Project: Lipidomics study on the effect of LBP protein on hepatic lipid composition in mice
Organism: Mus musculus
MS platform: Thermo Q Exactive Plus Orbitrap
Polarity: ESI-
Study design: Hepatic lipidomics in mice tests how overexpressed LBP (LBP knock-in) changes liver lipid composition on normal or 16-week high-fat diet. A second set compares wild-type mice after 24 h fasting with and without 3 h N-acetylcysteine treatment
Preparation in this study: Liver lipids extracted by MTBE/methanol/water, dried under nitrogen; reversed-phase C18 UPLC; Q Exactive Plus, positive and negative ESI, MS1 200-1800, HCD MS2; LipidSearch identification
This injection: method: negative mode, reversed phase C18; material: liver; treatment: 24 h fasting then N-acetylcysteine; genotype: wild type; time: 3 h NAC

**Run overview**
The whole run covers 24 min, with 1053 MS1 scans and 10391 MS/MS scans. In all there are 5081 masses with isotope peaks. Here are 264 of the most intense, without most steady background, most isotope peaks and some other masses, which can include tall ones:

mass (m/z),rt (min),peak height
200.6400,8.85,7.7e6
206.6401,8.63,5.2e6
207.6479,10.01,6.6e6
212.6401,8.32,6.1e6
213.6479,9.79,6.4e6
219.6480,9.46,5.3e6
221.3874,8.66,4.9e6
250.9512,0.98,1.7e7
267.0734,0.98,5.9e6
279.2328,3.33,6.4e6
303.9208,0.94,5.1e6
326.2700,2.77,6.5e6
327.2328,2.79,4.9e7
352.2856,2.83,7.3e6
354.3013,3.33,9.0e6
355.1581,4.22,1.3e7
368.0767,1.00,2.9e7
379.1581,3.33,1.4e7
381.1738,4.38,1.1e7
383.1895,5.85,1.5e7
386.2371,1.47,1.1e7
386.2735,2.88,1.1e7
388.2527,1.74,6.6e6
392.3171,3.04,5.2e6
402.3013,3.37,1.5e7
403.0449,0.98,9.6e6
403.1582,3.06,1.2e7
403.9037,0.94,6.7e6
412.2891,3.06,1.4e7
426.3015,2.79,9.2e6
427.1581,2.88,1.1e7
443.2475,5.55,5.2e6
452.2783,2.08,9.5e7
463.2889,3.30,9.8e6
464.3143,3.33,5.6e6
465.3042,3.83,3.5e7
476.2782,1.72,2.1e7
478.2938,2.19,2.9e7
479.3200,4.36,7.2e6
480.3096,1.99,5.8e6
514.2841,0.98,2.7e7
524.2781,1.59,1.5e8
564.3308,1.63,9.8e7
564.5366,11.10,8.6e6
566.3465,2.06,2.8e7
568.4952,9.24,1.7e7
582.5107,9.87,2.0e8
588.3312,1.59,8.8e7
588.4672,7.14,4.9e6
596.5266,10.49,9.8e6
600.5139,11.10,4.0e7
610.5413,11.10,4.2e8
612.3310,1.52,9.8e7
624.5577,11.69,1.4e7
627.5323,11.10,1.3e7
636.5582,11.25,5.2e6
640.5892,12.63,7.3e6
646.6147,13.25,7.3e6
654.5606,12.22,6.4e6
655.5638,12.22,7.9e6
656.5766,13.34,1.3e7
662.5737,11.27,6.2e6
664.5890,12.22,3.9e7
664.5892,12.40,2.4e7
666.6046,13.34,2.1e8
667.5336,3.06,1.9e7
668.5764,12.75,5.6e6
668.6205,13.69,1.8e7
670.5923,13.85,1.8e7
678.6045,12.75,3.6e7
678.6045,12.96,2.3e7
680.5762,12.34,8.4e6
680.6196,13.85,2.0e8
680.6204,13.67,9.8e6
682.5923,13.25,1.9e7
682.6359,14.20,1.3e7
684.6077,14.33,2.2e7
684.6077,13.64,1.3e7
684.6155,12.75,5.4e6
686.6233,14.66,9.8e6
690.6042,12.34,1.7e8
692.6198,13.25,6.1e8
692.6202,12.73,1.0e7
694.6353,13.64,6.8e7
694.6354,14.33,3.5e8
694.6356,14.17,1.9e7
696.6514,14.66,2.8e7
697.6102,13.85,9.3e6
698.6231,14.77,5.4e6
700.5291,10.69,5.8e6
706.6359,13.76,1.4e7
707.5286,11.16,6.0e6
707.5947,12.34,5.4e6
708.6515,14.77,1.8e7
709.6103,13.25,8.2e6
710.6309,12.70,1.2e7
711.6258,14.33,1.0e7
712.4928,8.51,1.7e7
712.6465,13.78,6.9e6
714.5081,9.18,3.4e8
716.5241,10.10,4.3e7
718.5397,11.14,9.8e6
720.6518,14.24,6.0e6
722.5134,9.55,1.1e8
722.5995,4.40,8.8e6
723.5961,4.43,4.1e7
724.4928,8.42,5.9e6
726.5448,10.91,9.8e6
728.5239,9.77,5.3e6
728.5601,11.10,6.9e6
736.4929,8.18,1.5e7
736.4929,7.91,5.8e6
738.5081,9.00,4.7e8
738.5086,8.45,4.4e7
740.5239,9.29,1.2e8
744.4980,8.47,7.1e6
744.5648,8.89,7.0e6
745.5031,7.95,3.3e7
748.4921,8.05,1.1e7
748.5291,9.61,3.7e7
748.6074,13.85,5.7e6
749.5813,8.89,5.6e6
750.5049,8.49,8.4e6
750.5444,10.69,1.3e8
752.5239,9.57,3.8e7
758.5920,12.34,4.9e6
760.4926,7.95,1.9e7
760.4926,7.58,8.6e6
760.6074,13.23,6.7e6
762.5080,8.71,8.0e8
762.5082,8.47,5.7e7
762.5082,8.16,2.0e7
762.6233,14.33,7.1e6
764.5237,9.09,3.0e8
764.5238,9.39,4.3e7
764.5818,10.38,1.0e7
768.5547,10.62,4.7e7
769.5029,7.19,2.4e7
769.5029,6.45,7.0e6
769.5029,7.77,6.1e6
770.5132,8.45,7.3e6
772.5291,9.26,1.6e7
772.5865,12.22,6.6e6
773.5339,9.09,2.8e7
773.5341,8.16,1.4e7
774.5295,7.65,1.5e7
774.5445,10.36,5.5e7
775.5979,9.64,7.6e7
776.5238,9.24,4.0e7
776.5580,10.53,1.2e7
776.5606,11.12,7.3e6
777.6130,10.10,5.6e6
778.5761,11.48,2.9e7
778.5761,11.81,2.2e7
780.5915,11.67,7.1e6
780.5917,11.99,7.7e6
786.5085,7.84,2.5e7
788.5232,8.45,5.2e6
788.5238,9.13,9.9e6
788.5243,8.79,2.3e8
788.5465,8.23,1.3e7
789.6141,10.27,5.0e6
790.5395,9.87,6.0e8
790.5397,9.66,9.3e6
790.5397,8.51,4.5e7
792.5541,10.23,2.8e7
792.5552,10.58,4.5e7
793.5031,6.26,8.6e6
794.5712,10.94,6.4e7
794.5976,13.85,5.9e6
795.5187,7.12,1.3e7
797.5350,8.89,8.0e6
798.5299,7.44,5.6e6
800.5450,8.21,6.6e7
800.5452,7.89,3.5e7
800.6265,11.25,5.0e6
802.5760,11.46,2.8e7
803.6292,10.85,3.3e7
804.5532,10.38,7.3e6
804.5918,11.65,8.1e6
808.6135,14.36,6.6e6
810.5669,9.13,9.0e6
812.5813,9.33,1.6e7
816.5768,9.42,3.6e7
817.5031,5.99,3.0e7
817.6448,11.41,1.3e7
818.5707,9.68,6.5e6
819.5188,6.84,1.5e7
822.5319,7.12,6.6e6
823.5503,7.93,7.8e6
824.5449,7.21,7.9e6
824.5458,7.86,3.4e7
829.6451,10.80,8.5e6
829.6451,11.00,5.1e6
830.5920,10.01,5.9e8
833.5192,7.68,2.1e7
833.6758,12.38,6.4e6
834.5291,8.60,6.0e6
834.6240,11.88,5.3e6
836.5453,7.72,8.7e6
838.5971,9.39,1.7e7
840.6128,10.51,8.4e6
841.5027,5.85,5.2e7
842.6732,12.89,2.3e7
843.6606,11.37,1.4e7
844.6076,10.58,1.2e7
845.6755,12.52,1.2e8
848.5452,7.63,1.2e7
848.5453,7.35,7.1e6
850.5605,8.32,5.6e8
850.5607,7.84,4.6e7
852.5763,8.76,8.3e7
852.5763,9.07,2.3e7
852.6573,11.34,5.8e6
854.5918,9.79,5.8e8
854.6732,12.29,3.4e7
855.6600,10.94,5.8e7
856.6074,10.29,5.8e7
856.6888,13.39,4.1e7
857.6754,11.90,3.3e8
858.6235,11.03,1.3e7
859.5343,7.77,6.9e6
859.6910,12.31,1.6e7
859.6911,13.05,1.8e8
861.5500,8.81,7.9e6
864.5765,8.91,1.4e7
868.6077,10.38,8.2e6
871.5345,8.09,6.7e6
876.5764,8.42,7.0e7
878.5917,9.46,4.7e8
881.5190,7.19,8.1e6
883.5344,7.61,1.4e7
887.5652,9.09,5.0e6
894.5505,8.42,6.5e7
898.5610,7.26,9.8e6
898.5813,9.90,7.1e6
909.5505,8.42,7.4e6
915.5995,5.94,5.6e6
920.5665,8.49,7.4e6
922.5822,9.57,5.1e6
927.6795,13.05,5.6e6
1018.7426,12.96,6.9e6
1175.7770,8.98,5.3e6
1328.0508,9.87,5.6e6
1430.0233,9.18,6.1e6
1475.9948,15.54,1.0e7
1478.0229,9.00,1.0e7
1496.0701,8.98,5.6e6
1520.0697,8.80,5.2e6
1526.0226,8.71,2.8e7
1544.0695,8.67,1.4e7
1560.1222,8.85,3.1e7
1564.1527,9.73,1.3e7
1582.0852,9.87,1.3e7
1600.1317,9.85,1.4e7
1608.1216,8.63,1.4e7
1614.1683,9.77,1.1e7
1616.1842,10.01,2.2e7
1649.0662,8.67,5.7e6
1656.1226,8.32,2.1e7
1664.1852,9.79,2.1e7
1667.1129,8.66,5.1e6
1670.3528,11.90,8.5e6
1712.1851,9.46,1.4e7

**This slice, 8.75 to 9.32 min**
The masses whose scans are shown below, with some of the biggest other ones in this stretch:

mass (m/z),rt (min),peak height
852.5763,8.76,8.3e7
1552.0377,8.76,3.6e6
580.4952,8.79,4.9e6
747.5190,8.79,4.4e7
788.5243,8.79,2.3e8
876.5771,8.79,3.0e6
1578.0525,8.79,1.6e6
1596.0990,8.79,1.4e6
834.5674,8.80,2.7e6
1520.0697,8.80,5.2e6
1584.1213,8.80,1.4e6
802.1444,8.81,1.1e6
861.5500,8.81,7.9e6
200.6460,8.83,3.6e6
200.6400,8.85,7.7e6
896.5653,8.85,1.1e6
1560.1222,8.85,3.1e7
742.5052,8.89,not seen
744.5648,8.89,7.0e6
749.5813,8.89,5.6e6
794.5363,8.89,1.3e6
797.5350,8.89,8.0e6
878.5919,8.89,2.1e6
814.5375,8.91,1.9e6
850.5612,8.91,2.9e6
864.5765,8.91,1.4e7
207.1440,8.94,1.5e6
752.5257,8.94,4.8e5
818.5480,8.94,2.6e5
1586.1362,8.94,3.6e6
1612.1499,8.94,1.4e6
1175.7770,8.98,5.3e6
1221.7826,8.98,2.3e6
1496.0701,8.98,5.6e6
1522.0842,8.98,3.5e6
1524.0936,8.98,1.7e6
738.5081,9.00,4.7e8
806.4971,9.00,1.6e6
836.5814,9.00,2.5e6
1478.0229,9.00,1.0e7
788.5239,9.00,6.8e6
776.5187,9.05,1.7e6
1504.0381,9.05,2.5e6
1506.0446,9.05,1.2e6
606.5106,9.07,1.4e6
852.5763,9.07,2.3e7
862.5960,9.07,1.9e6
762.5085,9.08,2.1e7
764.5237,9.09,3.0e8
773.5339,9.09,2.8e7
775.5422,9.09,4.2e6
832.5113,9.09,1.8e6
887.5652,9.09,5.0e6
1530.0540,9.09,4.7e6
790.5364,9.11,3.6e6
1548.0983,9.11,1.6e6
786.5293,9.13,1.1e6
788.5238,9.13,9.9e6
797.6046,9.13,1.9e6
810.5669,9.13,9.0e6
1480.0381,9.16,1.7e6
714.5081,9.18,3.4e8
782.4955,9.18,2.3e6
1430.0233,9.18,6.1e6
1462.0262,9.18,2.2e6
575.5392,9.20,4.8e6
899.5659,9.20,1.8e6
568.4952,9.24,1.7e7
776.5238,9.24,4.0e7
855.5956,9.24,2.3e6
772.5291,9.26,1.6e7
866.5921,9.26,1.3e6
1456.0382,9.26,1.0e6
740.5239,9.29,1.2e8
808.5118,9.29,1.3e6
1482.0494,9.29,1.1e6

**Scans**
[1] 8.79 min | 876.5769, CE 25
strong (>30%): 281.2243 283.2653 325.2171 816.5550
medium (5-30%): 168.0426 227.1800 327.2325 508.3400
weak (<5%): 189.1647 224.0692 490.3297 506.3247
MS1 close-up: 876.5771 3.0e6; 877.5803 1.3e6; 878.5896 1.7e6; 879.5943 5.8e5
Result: Tentatively the lipid PC 40:7 (C48H82NO8P, [M+HCOO]-).
Peak formulas, by exact mass:
- m/z 816.5550 C47H79NO8P-
- m/z 508.3400 C25H51NO7P-
- m/z 327.2325 C22H31O2-
- m/z 325.2171 C22H29O2-
- m/z 281.2243 C14H34O3P-
- m/z 227.1800 C17H23-
- m/z 168.0426 C4H11NO4P-

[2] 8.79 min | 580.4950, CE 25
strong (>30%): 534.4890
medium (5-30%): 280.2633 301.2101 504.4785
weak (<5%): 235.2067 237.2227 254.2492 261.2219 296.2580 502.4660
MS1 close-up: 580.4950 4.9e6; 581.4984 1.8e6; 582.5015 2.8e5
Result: Composition C35H66NO5-; not identified further. Likely class: Fatty Acyls.
Peak formulas, by exact mass:
- m/z 534.4890 C34H64NO3-
- m/z 504.4785 C33H62NO2-
- m/z 261.2219 C18H29O-
- m/z 254.2492 C16H32NO-
- m/z 235.2067 C16H27O-

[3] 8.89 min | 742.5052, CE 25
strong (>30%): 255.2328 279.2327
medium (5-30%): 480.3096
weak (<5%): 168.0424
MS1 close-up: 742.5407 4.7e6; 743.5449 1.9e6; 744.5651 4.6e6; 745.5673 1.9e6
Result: C40H73NO9P-; most likely C40H74NO9P as [M-H]-. No structure assigned. Likely class: Glycerophospholipids.
Ranked candidates for C40H74NO9P [M-H]-:
- 0.16 CCCCCC=CCC=CCCCCCCCC(=O)OC(COC(=O)CCCCCCCCCCCCCCC)COP(=O)(O)OCCNC=O (in silico)
- 0.84 not listed
Peak formulas, by exact mass:
- m/z 480.3096 C23H47NO7P-
- m/z 279.2327 C18H31O2-
- m/z 255.2328 C16H31O2-

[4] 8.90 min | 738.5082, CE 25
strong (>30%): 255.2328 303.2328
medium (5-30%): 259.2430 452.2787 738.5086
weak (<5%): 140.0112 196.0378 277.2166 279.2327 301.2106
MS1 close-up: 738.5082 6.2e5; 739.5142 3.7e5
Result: PE 16:0_20:4, C41H74NO8P, [M-H]-; phosphatidylethanolamine by its class-specific fragments. Double-bond positions are not determined.
Peak formulas, by exact mass:
- m/z 738.5086 C41H73NO8P- (precursor)
- m/z 452.2787 C21H43NO7P-
- m/z 303.2328 C20H31O2-
- m/z 259.2430 C19H31-
- m/z 255.2328 C16H31O2-

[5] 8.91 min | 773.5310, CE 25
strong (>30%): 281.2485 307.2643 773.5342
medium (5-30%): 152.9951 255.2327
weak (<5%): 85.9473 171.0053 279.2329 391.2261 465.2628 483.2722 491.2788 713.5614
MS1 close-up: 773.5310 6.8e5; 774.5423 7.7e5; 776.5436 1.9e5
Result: C42H78O10P-; most likely C42H79O10P as [M-H]-. No structure assigned. Likely class: Glycerophospholipids.
Peak formulas, by exact mass:
- m/z 773.5342 C42H78O10P- (precursor)
- m/z 307.2643 C20H35O2-
- m/z 281.2485 C18H33O2-
- m/z 279.2329 C18H31O2-
- m/z 255.2327 C16H31O2-
- m/z 152.9951 C3H6O5P-

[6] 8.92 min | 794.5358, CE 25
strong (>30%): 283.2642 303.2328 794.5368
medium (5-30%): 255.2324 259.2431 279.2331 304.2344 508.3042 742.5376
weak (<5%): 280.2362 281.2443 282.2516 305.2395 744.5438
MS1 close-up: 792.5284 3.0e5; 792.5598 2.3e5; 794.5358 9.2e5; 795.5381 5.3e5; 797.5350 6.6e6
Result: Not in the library, but it fragments like PE 38:4 offset by +27.9949 = +CO. Formula C44H78NO9P, [M-H]-. Treat the relationship as a lead only.
Peak formulas, by exact mass:
- m/z 794.5368 C44H77NO9P- (precursor)
- m/z 508.3042 C24H47NO8P-
- m/z 303.2328 C20H31O2-
- m/z 283.2642 C18H35O2-
- m/z 279.2331 C18H31O2-
- m/z 259.2431 C19H31-
- m/z 255.2324 C16H31O2-

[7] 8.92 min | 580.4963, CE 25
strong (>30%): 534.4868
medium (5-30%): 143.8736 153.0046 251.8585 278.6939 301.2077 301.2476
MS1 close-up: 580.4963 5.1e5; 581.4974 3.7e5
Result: Best ion formula, uncertain: C35H66NO5-. This scan alone may not settle the call.

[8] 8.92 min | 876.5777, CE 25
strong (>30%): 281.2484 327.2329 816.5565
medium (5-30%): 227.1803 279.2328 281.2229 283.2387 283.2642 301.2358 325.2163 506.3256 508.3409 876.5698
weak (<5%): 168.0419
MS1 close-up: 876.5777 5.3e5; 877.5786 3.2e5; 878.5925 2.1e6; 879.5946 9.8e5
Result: [M+HCOO]- of PC 18:1_22:6, C48H82NO8P (rule-based lipid annotation).
Peak formulas, by exact mass:
- m/z 876.5698 C49H83NO10P- (precursor)
- m/z 816.5565 C47H79NO8P-
- m/z 508.3409 C25H51NO7P-
- m/z 327.2329 C22H31O2-
- m/z 325.2163 C22H29O2-
- m/z 283.2642 C18H35O2-
- m/z 281.2484 C18H33O2-
- m/z 279.2328 C18H31O2-
- m/z 227.1803 C17H23-

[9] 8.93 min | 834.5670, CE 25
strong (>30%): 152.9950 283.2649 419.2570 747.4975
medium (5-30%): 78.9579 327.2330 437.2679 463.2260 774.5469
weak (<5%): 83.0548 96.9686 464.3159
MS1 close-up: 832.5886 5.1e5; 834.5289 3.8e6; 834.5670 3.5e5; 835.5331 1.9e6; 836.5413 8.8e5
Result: C47H81NO9P-; most likely C47H82NO9P as [M-H]-. No structure assigned. Likely class: Glycerophospholipids.
Ranked candidates for C47H82NO9P [M-H]-:
- 0.48 CCCCCC=CCC=CCC=CCC=CCC=CCCC(=O)OC(COC(=O)CCCCCCCCCCCCCCCCC)COP(=O)(O)OCC(N)C(C)=O
- 0.52 not listed
Peak formulas, by exact mass:
- m/z 747.4975 C43H72O8P-
- m/z 463.2260 C25H36O6P-
- m/z 437.2679 C21H42O7P-
- m/z 419.2570 C21H40O6P-
- m/z 327.2330 C22H31O2-
- m/z 283.2649 C18H35O2-
- m/z 152.9950 C3H6O5P-

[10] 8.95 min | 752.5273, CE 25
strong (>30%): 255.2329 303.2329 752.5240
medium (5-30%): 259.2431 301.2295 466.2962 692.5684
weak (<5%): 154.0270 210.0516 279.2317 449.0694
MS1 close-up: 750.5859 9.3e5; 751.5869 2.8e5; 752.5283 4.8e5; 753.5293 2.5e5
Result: C42H75NO8P-; most likely C42H76NO8P as [M-H]-. No structure assigned. Likely class: Glycerophospholipids.
Ranked candidates for C42H76NO8P [M-H]-:
- 0.21 CCCCCC=CCC=CCC=CCC=CCCCC(=O)OC(COC(=O)CCCCCCCCCCCCCCC)COP(=O)(O)OCCNC
- 0.14 CCC=CCC=CCC=CCC=CCCCCCCC(=O)OCC(COP(=O)(O)OCCNC)OC(=O)CCCCCCCCCCCCCCC
- 0.05 CCC=CCC=CCC=CCCCCCCCC(=O)OCC(COP(=O)(O)OCCNC)OC(=O)CCCCCCCC=CCCCCCCCC
- 0.60 not listed
Peak formulas, by exact mass:
- m/z 752.5240 C42H75NO8P- (precursor)
- m/z 303.2329 C20H31O2-
- m/z 259.2431 C19H31-
- m/z 255.2329 C16H31O2-

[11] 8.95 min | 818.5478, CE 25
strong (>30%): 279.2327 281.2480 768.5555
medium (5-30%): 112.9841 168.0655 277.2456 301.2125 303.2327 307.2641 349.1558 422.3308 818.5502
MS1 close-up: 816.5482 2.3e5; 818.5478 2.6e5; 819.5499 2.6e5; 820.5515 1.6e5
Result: Best ion formula, uncertain: C44H82ClNO8P-.
Peak formulas, by exact mass:
- m/z 818.5502 C44H82ClNO8P- (precursor)
- m/z 349.1558 C13H31ClO6P-
- m/z 307.2641 C20H35O2-
- m/z 303.2327 C20H31O2-
- m/z 281.2480 C18H33O2-
- m/z 279.2327 C18H31O2-
- m/z 168.0655 C8H10NO3-

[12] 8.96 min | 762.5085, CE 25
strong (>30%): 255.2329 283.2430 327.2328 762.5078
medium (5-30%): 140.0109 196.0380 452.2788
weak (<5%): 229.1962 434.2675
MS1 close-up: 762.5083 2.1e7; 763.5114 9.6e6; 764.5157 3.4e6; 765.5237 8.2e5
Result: Level 3: PE 16:0_22:6 | C43H74NO8P | [M-H]-.
Peak formulas, by exact mass:
- m/z 762.5078 C43H73NO8P- (precursor)
- m/z 452.2788 C21H43NO7P-
- m/z 327.2328 C22H31O2-
- m/z 283.2430 C21H31-
- m/z 255.2329 C16H31O2-
- m/z 229.1962 C17H25-
- m/z 196.0380 C5H11NO5P-
- m/z 140.0109 C2H7NO4P-

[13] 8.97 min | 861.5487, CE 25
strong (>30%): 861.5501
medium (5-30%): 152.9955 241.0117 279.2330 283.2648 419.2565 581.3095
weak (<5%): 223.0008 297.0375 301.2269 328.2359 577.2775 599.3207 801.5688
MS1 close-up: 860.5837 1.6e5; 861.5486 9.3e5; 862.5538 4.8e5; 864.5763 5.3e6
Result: [M-H]- of PI 18:0_18:2, C45H83O13P (rule-based lipid annotation).
Peak formulas, by exact mass:
- m/z 861.5501 C45H82O13P- (precursor)
- m/z 599.3207 C27H52O12P-
- m/z 581.3095 C27H50O11P-
- m/z 577.2775 C27H46O11P-
- m/z 419.2565 C21H40O6P-
- m/z 297.0375 C9H14O9P-
- m/z 283.2648 C18H35O2-
- m/z 279.2330 C18H31O2-
- m/z 241.0117 C6H10O8P-
- m/z 223.0008 C6H8O7P-
- m/z 152.9955 C3H6O5P-

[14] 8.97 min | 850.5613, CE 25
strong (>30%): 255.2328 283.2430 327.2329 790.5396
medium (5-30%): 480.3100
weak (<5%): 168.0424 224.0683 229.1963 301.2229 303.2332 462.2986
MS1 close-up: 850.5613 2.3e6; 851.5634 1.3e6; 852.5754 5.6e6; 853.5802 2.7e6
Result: Comes out with scan 11, and together they fit one molecule, C44H82NO8P, as [M+Cl]- there and [M-H+HCOONa]- here. From this scan alone: PC 16:0_22:6, C46H80NO8P, [M+HCOO]-; phosphatidylcholine by its class-specific fragments. Chain lengths come from the fragments; sn-positions and double-bond positions are open.
Peak formulas, by exact mass:
- m/z 790.5396 C45H77NO8P-
- m/z 480.3100 C23H47NO7P-
- m/z 327.2329 C22H31O2-
- m/z 283.2430 C21H31-
- m/z 255.2328 C16H31O2-
- m/z 229.1963 C17H25-
- m/z 168.0424 C4H11NO4P-

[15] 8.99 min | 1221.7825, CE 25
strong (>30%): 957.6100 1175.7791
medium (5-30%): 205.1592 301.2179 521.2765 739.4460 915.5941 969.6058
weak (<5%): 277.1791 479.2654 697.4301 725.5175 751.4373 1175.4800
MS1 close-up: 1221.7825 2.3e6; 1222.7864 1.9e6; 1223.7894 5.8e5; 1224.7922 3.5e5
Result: Composition C74H109O14-; not identified further. Likely class: Carboxylic acids and derivatives.
Peak formulas, by exact mass:
- m/z 1175.7791 C73H107O12-
- m/z 957.6100 C58H85O11-
- m/z 301.2179 C20H29O2-
- m/z 205.1592 C14H21O-

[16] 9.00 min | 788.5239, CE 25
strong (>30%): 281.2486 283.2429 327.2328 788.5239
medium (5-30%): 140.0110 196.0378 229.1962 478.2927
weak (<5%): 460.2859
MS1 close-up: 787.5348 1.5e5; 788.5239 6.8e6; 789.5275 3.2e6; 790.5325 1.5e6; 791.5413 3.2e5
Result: Level 3: PE 18:1_22:6 | C45H76NO8P | [M-H]-.
Peak formulas, by exact mass:
- m/z 788.5239 C45H75NO8P- (precursor)
- m/z 478.2927 C23H45NO7P-
- m/z 327.2328 C22H31O2-
- m/z 283.2429 C21H31-
- m/z 281.2486 C18H33O2-
- m/z 229.1962 C17H25-
- m/z 196.0378 C5H11NO5P-
- m/z 140.0110 C2H7NO4P-

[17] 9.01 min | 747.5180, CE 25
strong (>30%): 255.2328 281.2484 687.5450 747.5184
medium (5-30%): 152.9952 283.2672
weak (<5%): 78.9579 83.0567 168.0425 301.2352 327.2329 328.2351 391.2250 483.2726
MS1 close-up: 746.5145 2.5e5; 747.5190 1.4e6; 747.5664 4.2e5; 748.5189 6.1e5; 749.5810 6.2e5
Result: PG 16:0_18:1, C40H77O10P, [M-H]-; phosphatidylglycerol (or its isomer BMP) by its class-specific fragments.
Peak formulas, by exact mass:
- m/z 747.5184 C40H76O10P- (precursor)
- m/z 483.2726 C22H44O9P-
- m/z 391.2250 C19H36O6P-
- m/z 281.2484 C18H33O2-
- m/z 255.2328 C16H31O2-
- m/z 152.9952 C3H6O5P-

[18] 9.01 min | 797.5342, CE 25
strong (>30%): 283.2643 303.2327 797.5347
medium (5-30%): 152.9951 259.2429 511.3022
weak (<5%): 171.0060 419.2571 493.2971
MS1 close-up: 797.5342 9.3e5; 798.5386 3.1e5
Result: Lipid: PG 18:0_20:4 (C44H79O10P, [M-H]-).
Peak formulas, by exact mass:
- m/z 797.5347 C44H78O10P- (precursor)
- m/z 511.3022 C24H48O9P-
- m/z 303.2327 C20H31O2-
- m/z 283.2643 C18H35O2-
- m/z 259.2429 C19H31-
- m/z 152.9951 C3H6O5P-

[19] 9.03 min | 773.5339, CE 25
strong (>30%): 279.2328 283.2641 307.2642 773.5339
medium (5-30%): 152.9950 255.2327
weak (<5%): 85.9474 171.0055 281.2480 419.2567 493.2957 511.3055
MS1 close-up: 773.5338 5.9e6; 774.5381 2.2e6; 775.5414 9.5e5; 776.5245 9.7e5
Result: PG 36:2, C42H79O10P, [M-H]-; phosphatidylglycerol (or its isomer BMP) by its class-specific fragments.
Peak formulas, by exact mass:
- m/z 773.5339 C42H78O10P- (precursor)
- m/z 307.2642 C20H35O2-
- m/z 283.2641 C18H35O2-
- m/z 279.2328 C18H31O2-
- m/z 255.2327 C16H31O2-
- m/z 152.9950 C3H6O5P-

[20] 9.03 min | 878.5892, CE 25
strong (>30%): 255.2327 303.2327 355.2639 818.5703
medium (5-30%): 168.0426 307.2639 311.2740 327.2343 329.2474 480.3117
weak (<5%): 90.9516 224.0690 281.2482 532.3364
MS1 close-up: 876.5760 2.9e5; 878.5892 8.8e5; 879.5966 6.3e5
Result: [M+HCOO]- of PC 40:6, C48H84NO8P (rule-based lipid annotation).
Peak formulas, by exact mass:
- m/z 818.5703 C47H81NO8P-
- m/z 480.3117 C30H42NO4-
- m/z 355.2639 C24H35O2-
- m/z 329.2474 C22H33O2-
- m/z 311.2740 C23H35-
- m/z 307.2639 C20H35O2-
- m/z 303.2327 C20H31O2-
- m/z 255.2327 C16H31O2-
- m/z 224.0690 C7H15NO5P-
- m/z 168.0426 C4H11NO4P-

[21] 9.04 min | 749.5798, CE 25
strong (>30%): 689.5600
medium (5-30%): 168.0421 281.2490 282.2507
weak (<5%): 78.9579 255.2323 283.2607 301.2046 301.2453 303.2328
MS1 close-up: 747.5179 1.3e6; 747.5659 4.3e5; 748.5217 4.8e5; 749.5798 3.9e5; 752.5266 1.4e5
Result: SM 34:0;O2, C39H81N2O6P, [M+HCOO]-; sphingomyelin by its class-specific fragments.
Peak formulas, by exact mass:
- m/z 689.5600 C38H78N2O6P-
- m/z 281.2490 C18H33O2-
- m/z 168.0421 C4H11NO4P-

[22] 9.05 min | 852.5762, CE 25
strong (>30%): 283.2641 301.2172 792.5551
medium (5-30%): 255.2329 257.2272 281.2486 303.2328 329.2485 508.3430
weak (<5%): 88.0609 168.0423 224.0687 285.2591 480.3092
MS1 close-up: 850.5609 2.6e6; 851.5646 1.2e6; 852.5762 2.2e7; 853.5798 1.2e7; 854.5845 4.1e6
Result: The fragments point to phosphatidylcholine: PC 18:0_20:5, C46H82NO8P, [M+HCOO]-.
Peak formulas, by exact mass:
- m/z 792.5551 C45H79NO8P-
- m/z 329.2485 C22H33O2-
- m/z 303.2328 C20H31O2-
- m/z 301.2172 C20H29O2-
- m/z 283.2641 C18H35O2-
- m/z 281.2486 C18H33O2-
- m/z 257.2272 C19H29-
- m/z 255.2329 C16H31O2-
- m/z 168.0423 C4H11NO4P-

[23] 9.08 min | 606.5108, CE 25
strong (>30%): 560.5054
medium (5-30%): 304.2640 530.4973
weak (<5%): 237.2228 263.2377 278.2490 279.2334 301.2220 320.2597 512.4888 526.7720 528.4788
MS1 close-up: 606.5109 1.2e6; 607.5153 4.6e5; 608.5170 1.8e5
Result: Composition C37H68NO5-; not identified further. Likely class: Sphingolipids.
Peak formulas, by exact mass:
- m/z 560.5054 C36H66NO3-
- m/z 304.2640 C20H34NO-
- m/z 237.2228 C16H29O-

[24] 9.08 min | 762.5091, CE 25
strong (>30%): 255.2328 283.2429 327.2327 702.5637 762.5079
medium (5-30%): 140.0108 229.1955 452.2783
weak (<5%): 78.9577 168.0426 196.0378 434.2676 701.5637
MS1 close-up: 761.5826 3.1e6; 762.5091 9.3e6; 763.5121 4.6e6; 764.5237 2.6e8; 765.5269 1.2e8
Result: [M-H]- of PE 16:0_22:6, C43H74NO8P (rule-based lipid annotation).
Peak formulas, by exact mass:
- m/z 762.5079 C43H73NO8P- (precursor)
- m/z 452.2783 C21H43NO7P-
- m/z 327.2327 C22H31O2-
- m/z 283.2429 C21H31-
- m/z 255.2328 C16H31O2-
- m/z 229.1955 C17H25-
- m/z 196.0378 C5H11NO5P-
- m/z 168.0426 C4H11NO4P-
- m/z 140.0108 C2H7NO4P-

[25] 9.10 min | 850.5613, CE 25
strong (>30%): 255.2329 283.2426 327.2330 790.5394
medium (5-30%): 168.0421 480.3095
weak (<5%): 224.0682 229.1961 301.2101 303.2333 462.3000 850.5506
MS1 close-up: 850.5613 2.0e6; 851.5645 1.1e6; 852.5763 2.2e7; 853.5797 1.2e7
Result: Comes out with scan 11, and the two masses fit one molecule, C44H82NO8P, as [M+Cl]- there and [M-H+HCOONa]- here. Going by this scan only: The fragments point to phosphatidylcholine: PC 16:0_22:6, C46H80NO8P, [M+HCOO]-.
Peak formulas, by exact mass:
- m/z 850.5506 C47H81NO10P- (precursor)
- m/z 790.5394 C45H77NO8P-
- m/z 480.3095 C23H47NO7P-
- m/z 327.2330 C22H31O2-
- m/z 283.2426 C21H31-
- m/z 255.2329 C16H31O2-
- m/z 229.1961 C17H25-
- m/z 168.0421 C4H11NO4P-

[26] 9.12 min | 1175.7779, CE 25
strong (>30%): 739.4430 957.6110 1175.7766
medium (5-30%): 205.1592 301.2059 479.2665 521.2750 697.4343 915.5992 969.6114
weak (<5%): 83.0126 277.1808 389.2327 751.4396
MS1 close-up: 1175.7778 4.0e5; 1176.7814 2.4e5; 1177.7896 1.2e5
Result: Formula C73H108O12, ion [M-H]-. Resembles Antioxidant 1010 (CC(C)(C)c1cc(CCC(=O)OCC(COC(=O)CCc2cc(C(C)(C)C)c(O)c(C(C)(C)C)c2)(COC(=O)CCc2cc(C(C)(C)C)c(O)c(C(C)(C)C)c2)COC(=O)CCc2cc(C(C)(C)C)c(O)c(C(C)(C)C)c2)cc(C(C)(C)C)c1O) but not peak for peak; possibly an isomer. Compound class: Carboxylic acids and derivatives.
Peak formulas, by exact mass:
- m/z 1175.7766 C73H107O12- (precursor)
- m/z 969.6114 C59H85O11-
- m/z 957.6110 C58H85O11-
- m/z 915.5992 C56H83O10-
- m/z 739.4430 C43H63O10-
- m/z 389.2327 C23H33O5-
- m/z 277.1808 C17H25O3-
- m/z 205.1592 C14H21O-

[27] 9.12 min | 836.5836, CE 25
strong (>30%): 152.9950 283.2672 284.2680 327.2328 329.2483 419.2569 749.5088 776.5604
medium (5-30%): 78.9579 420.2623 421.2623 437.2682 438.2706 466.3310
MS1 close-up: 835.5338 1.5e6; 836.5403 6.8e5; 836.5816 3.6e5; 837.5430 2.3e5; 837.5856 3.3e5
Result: Best ion formula, uncertain: C47H83NO9P-. The spectrum may be mixed.
Peak formulas, by exact mass:
- m/z 776.5604 C45H79NO7P-
- m/z 419.2569 C21H40O6P-
- m/z 329.2483 C22H33O2-
- m/z 327.2328 C22H31O2-
- m/z 152.9950 C3H6O5P-

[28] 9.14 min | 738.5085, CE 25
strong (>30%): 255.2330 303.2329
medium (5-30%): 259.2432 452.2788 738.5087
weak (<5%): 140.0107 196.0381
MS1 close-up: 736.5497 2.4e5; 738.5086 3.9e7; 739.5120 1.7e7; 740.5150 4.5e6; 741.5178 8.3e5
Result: The fragments point to phosphatidylethanolamine: PE 16:0_20:4, C41H74NO8P, [M-H]-.
Peak formulas, by exact mass:
- m/z 738.5087 C41H73NO8P- (precursor)
- m/z 452.2788 C21H43NO7P-
- m/z 303.2329 C20H31O2-
- m/z 259.2432 C19H31-
- m/z 255.2330 C16H31O2-

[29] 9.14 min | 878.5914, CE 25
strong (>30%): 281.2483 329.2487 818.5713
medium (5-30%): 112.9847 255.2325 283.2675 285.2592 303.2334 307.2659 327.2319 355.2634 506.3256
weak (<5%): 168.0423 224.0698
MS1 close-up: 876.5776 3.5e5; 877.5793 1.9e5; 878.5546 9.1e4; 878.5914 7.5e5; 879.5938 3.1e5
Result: Level 3: PC 18:1_22:5 | C48H84NO8P | [M+HCOO]-.
Peak formulas, by exact mass:
- m/z 818.5713 C47H81NO8P-
- m/z 506.3256 C25H49NO7P-
- m/z 355.2634 C24H35O2-
- m/z 329.2487 C22H33O2-
- m/z 327.2319 C22H31O2-
- m/z 303.2334 C20H31O2-
- m/z 285.2592 C21H33-
- m/z 281.2483 C18H33O2-
- m/z 255.2325 C16H31O2-
- m/z 224.0698 C7H15NO5P-

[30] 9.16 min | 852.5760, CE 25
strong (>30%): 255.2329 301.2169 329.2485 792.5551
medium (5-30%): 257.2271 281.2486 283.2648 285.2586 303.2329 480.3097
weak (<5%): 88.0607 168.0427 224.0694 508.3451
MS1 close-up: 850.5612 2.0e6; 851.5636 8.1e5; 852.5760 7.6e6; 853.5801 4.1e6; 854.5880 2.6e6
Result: phosphatidylcholine; PC 38:5; C46H82NO8P; [M+HCOO]-.
Peak formulas, by exact mass:
- m/z 792.5551 C45H79NO8P-
- m/z 480.3097 C23H47NO7P-
- m/z 329.2485 C22H33O2-
- m/z 303.2329 C20H31O2-
- m/z 301.2169 C20H29O2-
- m/z 285.2586 C21H33-
- m/z 283.2648 C18H35O2-
- m/z 281.2486 C18H33O2-
- m/z 257.2271 C19H29-
- m/z 255.2329 C16H31O2-
- m/z 168.0427 C4H11NO4P-

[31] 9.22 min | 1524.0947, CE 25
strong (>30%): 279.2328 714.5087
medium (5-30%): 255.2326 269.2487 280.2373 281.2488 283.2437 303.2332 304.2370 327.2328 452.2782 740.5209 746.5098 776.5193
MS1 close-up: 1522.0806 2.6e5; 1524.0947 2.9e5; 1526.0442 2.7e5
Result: Best ion formula, uncertain: C86H157O17P2-. This ion alone may not settle the call.
Peak formulas, by exact mass:
- m/z 327.2328 C22H31O2-
- m/z 303.2332 C20H31O2-
- m/z 283.2437 C21H31-
- m/z 281.2488 C18H33O2-
- m/z 279.2328 C18H31O2-
- m/z 269.2487 C17H33O2-
- m/z 255.2326 C16H31O2-

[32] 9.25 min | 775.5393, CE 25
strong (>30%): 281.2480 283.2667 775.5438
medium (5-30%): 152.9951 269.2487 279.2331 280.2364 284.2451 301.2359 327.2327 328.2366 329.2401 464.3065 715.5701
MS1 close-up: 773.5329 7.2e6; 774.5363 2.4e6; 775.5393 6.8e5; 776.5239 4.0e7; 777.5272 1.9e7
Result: Best ion formula, uncertain: C42H78O10P-. What was isolated is the M+2 isotope of that ion.

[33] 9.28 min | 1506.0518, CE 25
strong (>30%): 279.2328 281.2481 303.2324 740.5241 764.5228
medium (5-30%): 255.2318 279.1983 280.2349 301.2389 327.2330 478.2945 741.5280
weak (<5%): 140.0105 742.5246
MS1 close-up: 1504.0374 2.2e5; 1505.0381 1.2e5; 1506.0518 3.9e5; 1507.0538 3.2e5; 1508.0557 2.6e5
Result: Best ion formula, uncertain: C84H151N2O16P2-. This ion alone may not settle the call.
Peak formulas, by exact mass:
- m/z 303.2324 C20H31O2-
- m/z 301.2389 C17H33O4-
- m/z 281.2481 C18H33O2-
- m/z 279.2328 C18H31O2-
- m/z 255.2318 C16H31O2-

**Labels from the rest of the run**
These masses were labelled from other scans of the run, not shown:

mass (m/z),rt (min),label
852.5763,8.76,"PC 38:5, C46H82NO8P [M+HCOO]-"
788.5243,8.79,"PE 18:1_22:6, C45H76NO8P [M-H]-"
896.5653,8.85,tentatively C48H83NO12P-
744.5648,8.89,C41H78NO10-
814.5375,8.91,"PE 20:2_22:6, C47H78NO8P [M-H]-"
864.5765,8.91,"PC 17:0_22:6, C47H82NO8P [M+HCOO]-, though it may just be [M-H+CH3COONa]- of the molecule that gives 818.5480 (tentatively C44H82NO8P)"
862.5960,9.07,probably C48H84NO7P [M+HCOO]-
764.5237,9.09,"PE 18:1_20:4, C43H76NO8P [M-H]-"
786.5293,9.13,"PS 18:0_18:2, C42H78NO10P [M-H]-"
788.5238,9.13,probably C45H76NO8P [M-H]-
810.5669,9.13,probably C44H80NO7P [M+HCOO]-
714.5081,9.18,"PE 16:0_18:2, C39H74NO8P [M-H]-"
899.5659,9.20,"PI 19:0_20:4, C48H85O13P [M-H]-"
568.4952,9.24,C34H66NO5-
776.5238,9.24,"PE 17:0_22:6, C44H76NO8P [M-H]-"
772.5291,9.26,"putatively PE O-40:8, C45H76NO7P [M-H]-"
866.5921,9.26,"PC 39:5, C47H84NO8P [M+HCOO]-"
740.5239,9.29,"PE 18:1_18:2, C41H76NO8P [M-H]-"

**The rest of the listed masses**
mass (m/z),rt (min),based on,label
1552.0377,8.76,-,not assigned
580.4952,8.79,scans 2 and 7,C35H66NO5-
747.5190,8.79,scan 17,"PG 16:0_18:1 or its isomer BMP, C40H77O10P [M-H]-"
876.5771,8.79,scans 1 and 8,"PC 18:1_22:6, C48H82NO8P [M+HCOO]-"
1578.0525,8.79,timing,probably [2M-H]- of the molecule that gives 788.5243 (PE 18:1_22:6)
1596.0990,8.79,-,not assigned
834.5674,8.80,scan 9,probably C47H82NO9P [M-H]-
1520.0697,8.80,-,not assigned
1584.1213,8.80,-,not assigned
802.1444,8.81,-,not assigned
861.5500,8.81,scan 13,"PI 18:0_18:2, C45H83O13P [M-H]-"
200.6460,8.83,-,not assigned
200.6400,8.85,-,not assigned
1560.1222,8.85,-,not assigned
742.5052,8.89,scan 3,"probably C40H74NO9P [M-H]- (not in the survey scan, so doubtful)"
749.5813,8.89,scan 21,"SM 34:0;O2, C39H81N2O6P [M+HCOO]-"
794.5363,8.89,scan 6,probably C44H78NO9P [M-H]-
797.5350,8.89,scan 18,"PG 18:0_20:4 or its isomer BMP, C44H79O10P [M-H]-"
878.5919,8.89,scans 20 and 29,"PC 40:6, C48H84NO8P [M+HCOO]-"
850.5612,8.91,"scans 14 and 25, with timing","PC 16:0_22:6, C46H80NO8P [M+HCOO]-, though it may just be [M-H+HCOONa]- of the molecule that gives 818.5480 (tentatively C44H82NO8P)"
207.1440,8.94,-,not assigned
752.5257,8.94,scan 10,probably C42H76NO8P [M-H]-
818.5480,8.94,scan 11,tentatively C44H82ClNO8P-
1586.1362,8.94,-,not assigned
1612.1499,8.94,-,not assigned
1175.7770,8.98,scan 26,"tentatively Antioxidant 1010 or an isomer, C73H108O12 [M-H]-, usually a lab contaminant"
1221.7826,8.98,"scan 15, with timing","probably [M+HCOO]- of the molecule that gives 1175.7770 (tentatively Antioxidant 1010 or an isomer), usually a lab contaminant"
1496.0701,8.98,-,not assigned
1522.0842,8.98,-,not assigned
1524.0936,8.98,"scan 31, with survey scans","probably an isotope peak of 1522.0842, and not the ion that its scan alone suggests"
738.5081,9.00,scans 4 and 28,"PE 16:0_20:4, C41H74NO8P [M-H]-"
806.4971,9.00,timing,probably [M-H+HCOONa]- of the molecule that gives 738.5081 (PE 16:0_20:4)
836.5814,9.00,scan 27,tentatively C47H83NO9P- (the spectrum may be mixed)
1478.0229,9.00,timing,probably [2M-H]- of the molecule that gives 738.5081 (PE 16:0_20:4)
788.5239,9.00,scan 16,"PE 18:1_22:6, C45H76NO8P [M-H]-"
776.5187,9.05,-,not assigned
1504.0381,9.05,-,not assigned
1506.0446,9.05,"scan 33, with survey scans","probably an isotope peak of 1504.0381, and not the ion that its scan alone suggests"
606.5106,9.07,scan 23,C37H68NO5-
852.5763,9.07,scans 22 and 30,"PC 18:0_20:5, C46H82NO8P [M+HCOO]-"
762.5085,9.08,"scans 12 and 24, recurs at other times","PE 16:0_22:6, C43H74NO8P [M-H]- (perhaps background, or a peak's tail)"
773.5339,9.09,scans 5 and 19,"PG 36:2 or its isomer BMP, C42H79O10P [M-H]-"
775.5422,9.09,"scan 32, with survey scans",probably an isotope peak of 773.5339
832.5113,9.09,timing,probably [M-H+HCOONa]- of the molecule that gives 764.5237 (PE 18:1_20:4)
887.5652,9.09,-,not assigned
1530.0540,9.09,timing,probably [2M-H]- of the molecule that gives 764.5237 (PE 18:1_20:4)
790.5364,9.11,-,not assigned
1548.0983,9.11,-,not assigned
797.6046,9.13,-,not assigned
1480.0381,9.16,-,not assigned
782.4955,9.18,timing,probably [M-H+HCOONa]- of the molecule that gives 714.5081 (PE 16:0_18:2)
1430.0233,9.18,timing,probably [2M-H]- of the molecule that gives 714.5081 (PE 16:0_18:2)
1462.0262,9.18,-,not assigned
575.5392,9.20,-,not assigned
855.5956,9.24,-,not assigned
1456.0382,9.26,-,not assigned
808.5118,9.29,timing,probably [M-H+HCOONa]- of the molecule that gives 740.5239 (PE 18:1_18:2)
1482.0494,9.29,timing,probably [2M-H]- of the molecule that gives 740.5239 (PE 18:1_18:2)

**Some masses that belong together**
- At 8.79 min, 2 masses probably come from one molecule, PE 18:1_22:6 (C45H76NO8P): 788.5243 [M-H]- and 1578.0525 [2M-H]-.
- At 8.98 min, 2 masses probably come from one molecule, tentatively Antioxidant 1010 or an isomer (C73H108O12), usually a lab contaminant: 1175.7770 [M-H]- and 1221.7826 [M+HCOO]-.
- At 9.00 min, 3 masses probably come from one molecule, PE 16:0_20:4 (C41H74NO8P): 738.5081 [M-H]-, 806.4971 [M-H+HCOONa]- and 1478.0229 [2M-H]-.
- At 9.09 min, 3 masses probably come from one molecule, PE 18:1_20:4 (C43H76NO8P): 764.5237 [M-H]-, 832.5113 [M-H+HCOONa]- and 1530.0540 [2M-H]-.
- At 9.18 min, 3 masses probably come from one molecule, PE 16:0_18:2 (C39H74NO8P): 714.5081 [M-H]-, 782.4955 [M-H+HCOONa]- and 1430.0233 [2M-H]-.
- At 9.29 min, 3 masses probably come from one molecule, PE 18:1_18:2 (C41H76NO8P): 740.5239 [M-H]-, 808.5118 [M-H+HCOONa]- and 1482.0494 [2M-H]-.